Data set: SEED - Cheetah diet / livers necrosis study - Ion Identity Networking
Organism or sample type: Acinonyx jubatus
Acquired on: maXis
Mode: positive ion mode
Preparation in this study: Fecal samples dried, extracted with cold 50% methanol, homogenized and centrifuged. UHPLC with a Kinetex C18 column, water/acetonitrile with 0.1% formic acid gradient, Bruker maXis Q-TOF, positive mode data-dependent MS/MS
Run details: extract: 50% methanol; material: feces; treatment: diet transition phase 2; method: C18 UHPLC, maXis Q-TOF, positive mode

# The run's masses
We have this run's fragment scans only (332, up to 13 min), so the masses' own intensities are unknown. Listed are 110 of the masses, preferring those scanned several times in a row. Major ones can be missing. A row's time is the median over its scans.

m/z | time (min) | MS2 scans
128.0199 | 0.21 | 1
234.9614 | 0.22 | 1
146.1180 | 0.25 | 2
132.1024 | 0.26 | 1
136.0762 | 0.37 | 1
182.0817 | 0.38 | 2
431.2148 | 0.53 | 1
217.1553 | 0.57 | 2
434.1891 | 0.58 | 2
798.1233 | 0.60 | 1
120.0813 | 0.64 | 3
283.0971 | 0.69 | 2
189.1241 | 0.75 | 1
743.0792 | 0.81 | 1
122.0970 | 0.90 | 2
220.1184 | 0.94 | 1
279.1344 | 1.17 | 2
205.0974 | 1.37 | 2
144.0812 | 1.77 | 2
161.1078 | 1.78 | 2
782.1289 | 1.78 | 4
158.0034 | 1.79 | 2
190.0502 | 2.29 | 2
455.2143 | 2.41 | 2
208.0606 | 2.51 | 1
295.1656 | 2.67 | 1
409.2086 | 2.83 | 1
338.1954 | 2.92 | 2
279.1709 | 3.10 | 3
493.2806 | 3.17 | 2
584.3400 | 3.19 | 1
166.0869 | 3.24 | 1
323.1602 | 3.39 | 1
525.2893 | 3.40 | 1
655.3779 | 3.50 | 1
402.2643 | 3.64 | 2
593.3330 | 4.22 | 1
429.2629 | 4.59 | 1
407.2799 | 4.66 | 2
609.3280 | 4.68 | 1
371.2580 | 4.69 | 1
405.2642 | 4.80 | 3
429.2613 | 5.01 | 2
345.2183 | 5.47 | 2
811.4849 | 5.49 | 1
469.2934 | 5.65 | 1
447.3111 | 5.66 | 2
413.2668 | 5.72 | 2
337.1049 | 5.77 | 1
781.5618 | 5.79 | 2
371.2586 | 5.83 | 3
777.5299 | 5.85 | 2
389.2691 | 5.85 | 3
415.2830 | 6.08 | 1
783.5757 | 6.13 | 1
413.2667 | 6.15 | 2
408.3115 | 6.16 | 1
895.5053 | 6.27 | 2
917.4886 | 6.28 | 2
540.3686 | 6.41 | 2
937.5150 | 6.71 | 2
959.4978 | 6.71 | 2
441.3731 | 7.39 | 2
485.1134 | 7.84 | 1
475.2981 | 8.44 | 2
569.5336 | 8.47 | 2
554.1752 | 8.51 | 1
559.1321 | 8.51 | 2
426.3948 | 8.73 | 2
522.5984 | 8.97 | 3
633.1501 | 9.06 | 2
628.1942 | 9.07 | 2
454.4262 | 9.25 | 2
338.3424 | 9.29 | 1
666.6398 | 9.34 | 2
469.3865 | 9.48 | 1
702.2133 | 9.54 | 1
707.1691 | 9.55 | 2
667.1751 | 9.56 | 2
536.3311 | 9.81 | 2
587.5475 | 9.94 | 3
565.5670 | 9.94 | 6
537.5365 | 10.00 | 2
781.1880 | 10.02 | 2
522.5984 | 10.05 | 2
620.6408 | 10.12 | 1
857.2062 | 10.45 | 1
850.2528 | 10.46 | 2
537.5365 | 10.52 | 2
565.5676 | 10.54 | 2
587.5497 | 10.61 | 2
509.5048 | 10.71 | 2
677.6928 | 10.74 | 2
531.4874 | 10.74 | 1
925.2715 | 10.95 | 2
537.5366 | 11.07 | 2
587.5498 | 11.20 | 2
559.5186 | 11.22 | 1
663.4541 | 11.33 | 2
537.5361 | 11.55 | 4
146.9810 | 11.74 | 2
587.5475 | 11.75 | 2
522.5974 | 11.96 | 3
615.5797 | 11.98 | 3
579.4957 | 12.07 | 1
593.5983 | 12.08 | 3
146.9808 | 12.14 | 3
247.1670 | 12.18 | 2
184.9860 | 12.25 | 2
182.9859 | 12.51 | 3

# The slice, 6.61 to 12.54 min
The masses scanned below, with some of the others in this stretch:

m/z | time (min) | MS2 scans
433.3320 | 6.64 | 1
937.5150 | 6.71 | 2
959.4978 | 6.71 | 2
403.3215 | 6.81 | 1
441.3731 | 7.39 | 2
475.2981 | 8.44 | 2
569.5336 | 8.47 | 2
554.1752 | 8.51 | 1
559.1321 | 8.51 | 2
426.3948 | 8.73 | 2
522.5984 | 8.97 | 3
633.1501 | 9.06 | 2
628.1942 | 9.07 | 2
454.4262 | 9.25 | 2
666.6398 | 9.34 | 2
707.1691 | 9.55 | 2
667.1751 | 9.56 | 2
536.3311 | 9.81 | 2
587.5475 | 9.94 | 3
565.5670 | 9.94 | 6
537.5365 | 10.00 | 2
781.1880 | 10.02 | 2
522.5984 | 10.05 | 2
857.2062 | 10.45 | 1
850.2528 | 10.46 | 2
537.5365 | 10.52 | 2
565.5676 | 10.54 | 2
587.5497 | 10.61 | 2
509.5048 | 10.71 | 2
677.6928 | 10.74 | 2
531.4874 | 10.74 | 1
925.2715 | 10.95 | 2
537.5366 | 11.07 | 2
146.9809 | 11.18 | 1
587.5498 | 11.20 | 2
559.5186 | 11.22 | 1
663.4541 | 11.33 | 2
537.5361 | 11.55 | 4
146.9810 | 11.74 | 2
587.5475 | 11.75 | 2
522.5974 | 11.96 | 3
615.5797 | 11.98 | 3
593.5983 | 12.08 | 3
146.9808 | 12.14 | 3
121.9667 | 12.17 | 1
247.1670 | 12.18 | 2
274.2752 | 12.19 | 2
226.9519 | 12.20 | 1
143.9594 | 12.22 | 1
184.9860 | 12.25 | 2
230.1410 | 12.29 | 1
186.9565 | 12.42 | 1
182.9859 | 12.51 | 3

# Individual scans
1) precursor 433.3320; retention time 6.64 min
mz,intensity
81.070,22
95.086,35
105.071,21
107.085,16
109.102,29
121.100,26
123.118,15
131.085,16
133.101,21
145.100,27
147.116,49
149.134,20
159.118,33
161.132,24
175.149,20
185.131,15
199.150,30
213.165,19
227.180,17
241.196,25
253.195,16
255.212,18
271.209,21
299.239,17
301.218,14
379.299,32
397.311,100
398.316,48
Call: Likely trihydroxycholestanoic acid, CC(CCCC(C)C1CCC2C3C(O)CC4CC(O)CCC4(C)C3CC(O)C12C)C(=O)O or a close isomer (C27H46O5, [M+H-H2O]+). Confidence 0.81. Class: Steroids and steroid derivatives.
Fragment ions: 81.070 = C6H9+; 95.086 = C7H11+; 105.071 = C8H9+; 107.085 = C8H11+; 109.102 = C8H13+; 123.118 = C9H15+; 131.085 = C10H11+; 133.101 = C10H13+; 149.134 = C11H17+; 159.118 = C12H15+; 175.149 = C13H19+; 199.150 = C15H19+; 213.165 = C16H21+; 227.180 = C17H23+; 241.196 = C18H25+; 255.212 = C19H27+; 299.239 = C21H31O+; 301.218 = C20H29O2+; 379.299 = C27H39O+; 397.311 = C27H41O2+
Chance of each structure: trihydroxycholestanoic acid, CC(CCCC(C)C1CCC2C3C(O)CC4CC(O)CCC4(C)C3CC(O)C12C)C(=O)O as [M+H-H2O]+ 0.13; 3beta,7alpha-Dihydroxy-5-cholestenoate, CC(CCCC(C)C1CCC2C3C(O)C=C4CC(O)CCC4(C)C3CCC12C)C(=O)O as [M+H]+ 0.04; 3beta,4beta-dihydroxycholest-5-en-26-oate, CC(CCCC(C)C1CCC2C3CC=C4C(O)C(O)CCC4(C)C3CCC12C)C(=O)O as [M+H]+ 0.04; none of these 0.79

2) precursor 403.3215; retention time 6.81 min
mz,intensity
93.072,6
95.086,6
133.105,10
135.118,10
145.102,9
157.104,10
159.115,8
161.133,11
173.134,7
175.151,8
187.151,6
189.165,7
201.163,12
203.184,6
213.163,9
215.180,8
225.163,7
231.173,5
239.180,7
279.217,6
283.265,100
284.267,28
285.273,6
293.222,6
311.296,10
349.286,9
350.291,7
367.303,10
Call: Ion formula probably C26H43O3+. This scan alone may not settle the call. Confidence 0.78.
Fragment ions: 95.086 = C7H11+; 135.118 = C10H15+; 145.102 = C11H13+; 161.133 = C12H17+; 173.134 = C13H17+; 189.165 = C14H21+; 215.180 = C16H23+; 283.265 = C18H35O2+; 311.296 = C20H39O2+; 367.303 = C26H39O+

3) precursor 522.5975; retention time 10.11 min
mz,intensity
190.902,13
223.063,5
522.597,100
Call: Likely inorganic or metal-containing ion. Confidence 0.80.

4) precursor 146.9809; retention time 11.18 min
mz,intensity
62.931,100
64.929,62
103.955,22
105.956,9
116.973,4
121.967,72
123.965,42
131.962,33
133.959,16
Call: Likely inorganic or metal-containing ion. Confidence 0.80.

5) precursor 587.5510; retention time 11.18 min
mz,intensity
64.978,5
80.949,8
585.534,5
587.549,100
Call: Likely inorganic or metal-containing ion. This scan alone may not settle the call. Confidence 0.78.

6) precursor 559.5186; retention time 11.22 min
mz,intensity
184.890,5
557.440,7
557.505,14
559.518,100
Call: Likely inorganic or metal-containing ion. This scan alone may not settle the call. Confidence 0.78.

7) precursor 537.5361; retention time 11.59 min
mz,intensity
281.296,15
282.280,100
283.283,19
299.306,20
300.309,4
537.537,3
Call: Tentatively N-[2-(hexadecanoylamino)ethyl]hexadecanamide, CCCCCCCCCCCCCCCC(=O)NCCNC(=O)CCCCCCCCCCCCCCC or a related isomer (C34H68N2O2, [M+H]+). Confidence 0.68. Class: Fatty Acyls.
Fragment ions: 281.296 = C18H37N2+; 282.280 = C18H36NO+; 299.306 = C18H39N2O+; 537.537 = C34H69N2O2+ (precursor)

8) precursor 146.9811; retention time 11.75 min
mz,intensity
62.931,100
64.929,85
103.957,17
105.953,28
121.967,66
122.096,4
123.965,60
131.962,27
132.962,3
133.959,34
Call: Likely inorganic or metal-containing ion. Confidence 0.80.

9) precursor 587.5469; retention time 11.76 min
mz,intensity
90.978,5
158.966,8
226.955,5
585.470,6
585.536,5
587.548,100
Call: Likely inorganic or metal-containing ion. Confidence 0.65.

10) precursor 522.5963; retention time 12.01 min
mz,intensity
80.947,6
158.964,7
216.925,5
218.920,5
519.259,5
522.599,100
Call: Likely inorganic or metal-containing ion. Confidence 0.80.

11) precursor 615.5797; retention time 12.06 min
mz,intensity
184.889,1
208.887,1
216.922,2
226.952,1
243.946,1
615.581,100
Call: Likely inorganic or metal-containing ion. Confidence 0.65.

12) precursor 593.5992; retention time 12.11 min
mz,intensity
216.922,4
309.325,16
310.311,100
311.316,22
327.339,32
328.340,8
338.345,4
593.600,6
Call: Ion formula probably C38H77N2O2+. The call may need more than this one scan. Confidence 0.81.
Fragment ions: 310.311 = C20H40NO+; 327.339 = C20H43N2O+; 593.600 = C38H77N2O2+ (precursor)
Chance of each structure for C38H76N2O2 [M+H]+: CCCCCCCCCCCCCCCCCC(=O)NCCNC(=O)CCCCCCCCCCCCCCCCC 0.52; N-(2-aminoethyl)-N-octadecanoyloctadecanamide, CCCCCCCCCCCCCCCCCC(=O)N(CCN)C(=O)CCCCCCCCCCCCCCCCC 0.03; none of these 0.45

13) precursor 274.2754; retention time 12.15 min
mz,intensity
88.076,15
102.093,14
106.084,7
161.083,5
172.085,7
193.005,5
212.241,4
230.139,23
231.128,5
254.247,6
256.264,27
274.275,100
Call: Ion formula probably C16H36NO2+. This scan alone may not settle the call.

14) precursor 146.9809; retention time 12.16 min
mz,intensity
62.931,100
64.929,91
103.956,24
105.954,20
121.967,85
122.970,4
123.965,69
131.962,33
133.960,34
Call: Likely inorganic or metal-containing ion. Confidence 0.80.

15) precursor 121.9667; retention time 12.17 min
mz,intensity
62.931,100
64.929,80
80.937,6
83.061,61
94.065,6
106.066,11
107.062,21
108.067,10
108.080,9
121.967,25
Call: Likely inorganic or metal-containing ion. Confidence 0.80.

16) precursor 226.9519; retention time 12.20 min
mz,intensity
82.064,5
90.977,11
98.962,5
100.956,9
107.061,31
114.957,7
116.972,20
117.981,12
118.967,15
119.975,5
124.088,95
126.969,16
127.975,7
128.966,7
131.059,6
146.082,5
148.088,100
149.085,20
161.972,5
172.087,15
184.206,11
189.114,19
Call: Likely salt cluster ion. This scan alone may not settle the call. Confidence 0.78.

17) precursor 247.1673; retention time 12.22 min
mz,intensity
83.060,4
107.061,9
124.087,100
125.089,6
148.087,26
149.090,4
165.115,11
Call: Ion formula probably C12H19N6+. Confidence 0.74.
Fragment ions: 107.061 = C6H7N2+; 124.087 = C6H10N3+; 148.087 = C8H10N3+; 165.115 = C8H13N4+

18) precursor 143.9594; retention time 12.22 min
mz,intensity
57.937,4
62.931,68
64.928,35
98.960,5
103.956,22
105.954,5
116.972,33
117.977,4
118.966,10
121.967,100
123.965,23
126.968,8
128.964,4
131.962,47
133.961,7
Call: Likely inorganic or metal-containing ion. Confidence 0.80.

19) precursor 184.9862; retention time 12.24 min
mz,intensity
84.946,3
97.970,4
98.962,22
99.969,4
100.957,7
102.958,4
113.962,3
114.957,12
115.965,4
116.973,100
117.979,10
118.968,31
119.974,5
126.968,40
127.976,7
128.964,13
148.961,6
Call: Likely inorganic or metal-containing ion. Confidence 0.80.

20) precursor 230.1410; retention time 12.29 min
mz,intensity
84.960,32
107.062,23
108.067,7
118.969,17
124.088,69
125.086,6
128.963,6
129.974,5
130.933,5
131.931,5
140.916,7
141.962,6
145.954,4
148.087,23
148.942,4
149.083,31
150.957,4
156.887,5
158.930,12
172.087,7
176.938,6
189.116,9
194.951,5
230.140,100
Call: Ion formula probably C12H16N5+. This scan alone may not settle the call.

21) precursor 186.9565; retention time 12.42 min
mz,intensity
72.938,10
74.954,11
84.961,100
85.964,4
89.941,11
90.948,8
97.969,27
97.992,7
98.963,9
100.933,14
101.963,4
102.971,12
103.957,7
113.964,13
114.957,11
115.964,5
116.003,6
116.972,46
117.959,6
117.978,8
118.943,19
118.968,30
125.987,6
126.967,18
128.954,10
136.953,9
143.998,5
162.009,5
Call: Likely inorganic or metal-containing ion. Confidence 0.80.

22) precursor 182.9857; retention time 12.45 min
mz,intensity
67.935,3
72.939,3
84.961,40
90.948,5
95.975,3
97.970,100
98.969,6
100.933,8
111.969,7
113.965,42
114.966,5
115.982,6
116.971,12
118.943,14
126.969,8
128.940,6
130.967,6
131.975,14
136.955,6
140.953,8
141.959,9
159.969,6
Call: Likely inorganic or metal-containing ion. Confidence 0.80.

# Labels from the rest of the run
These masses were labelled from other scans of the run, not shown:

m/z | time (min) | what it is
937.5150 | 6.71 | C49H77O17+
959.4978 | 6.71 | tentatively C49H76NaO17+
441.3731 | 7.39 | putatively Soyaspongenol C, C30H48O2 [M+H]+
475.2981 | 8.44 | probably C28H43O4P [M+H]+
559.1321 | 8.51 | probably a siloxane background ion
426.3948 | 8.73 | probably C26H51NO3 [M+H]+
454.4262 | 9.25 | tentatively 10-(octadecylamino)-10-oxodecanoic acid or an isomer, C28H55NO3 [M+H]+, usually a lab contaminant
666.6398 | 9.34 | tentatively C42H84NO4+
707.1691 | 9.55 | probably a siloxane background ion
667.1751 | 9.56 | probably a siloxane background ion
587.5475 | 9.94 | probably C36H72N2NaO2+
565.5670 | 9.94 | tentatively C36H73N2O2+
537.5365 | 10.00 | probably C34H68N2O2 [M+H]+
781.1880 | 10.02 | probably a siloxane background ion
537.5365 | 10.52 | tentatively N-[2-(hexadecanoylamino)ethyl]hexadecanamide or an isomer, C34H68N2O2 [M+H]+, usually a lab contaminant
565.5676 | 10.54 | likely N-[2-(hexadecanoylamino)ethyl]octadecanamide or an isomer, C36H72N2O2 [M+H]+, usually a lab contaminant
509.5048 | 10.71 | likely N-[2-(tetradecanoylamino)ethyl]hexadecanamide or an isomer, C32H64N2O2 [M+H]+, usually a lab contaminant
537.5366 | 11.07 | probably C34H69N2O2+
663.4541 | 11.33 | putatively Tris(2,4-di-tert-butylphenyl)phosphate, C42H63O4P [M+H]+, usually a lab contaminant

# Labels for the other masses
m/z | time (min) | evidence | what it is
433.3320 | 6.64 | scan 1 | likely trihydroxycholestanoic acid or an isomer, C27H46O5 [M+H-H2O]+
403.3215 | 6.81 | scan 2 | tentatively C26H43O3+
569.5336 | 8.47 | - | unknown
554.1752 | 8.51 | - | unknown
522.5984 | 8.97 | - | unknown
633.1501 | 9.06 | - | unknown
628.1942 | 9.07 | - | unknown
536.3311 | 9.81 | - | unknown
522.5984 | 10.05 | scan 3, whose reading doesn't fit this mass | unknown
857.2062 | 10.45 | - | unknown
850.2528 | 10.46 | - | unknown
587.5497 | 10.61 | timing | probably [M+Na]+ of the molecule that gives 565.5676 (likely N-[2-(hexadecanoylamino)ethyl]octadecanamide or an isomer), usually a lab contaminant
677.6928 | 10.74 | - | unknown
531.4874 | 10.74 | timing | probably [M+Na]+ of the molecule that gives 509.5048 (C32H64N2O2), usually a lab contaminant
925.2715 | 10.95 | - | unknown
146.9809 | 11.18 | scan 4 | probably an inorganic or metal-containing ion
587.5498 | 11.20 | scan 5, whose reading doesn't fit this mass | unknown
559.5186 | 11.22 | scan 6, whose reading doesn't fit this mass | unknown
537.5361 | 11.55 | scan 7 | tentatively N-[2-(hexadecanoylamino)ethyl]hexadecanamide or an isomer, C34H68N2O2 [M+H]+, usually a lab contaminant
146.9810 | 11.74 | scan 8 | probably an inorganic or metal-containing ion
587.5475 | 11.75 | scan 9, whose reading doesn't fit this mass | unknown
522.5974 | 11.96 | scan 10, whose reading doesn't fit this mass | unknown
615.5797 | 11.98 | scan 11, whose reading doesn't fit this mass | unknown
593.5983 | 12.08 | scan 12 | tentatively C38H77N2O2+
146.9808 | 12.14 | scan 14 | probably an inorganic or metal-containing ion
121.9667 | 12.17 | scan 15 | probably an inorganic or metal-containing ion
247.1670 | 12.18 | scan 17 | tentatively C12H19N6+
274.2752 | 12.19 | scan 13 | tentatively C16H36NO2+
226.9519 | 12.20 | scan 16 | probably a salt cluster ion
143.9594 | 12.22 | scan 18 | probably an inorganic or metal-containing ion
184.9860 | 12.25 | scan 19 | probably an inorganic or metal-containing ion
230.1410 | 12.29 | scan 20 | tentatively C12H16N5+
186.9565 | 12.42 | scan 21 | probably an inorganic or metal-containing ion
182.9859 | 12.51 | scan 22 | probably an inorganic or metal-containing ion

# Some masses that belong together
- At 10.54 min, 2 masses probably come from one molecule, likely N-[2-(hexadecanoylamino)ethyl]octadecanamide or an isomer (C36H72N2O2), usually a lab contaminant: 565.5676 [M+H]+ and 587.5497 [M+Na]+.
- At 10.71 min, 2 masses probably come from one molecule, likely N-[2-(tetradecanoylamino)ethyl]hexadecanamide or an isomer (C32H64N2O2), usually a lab contaminant: 509.5048 [M+H]+ and 531.4874 [M+Na]+.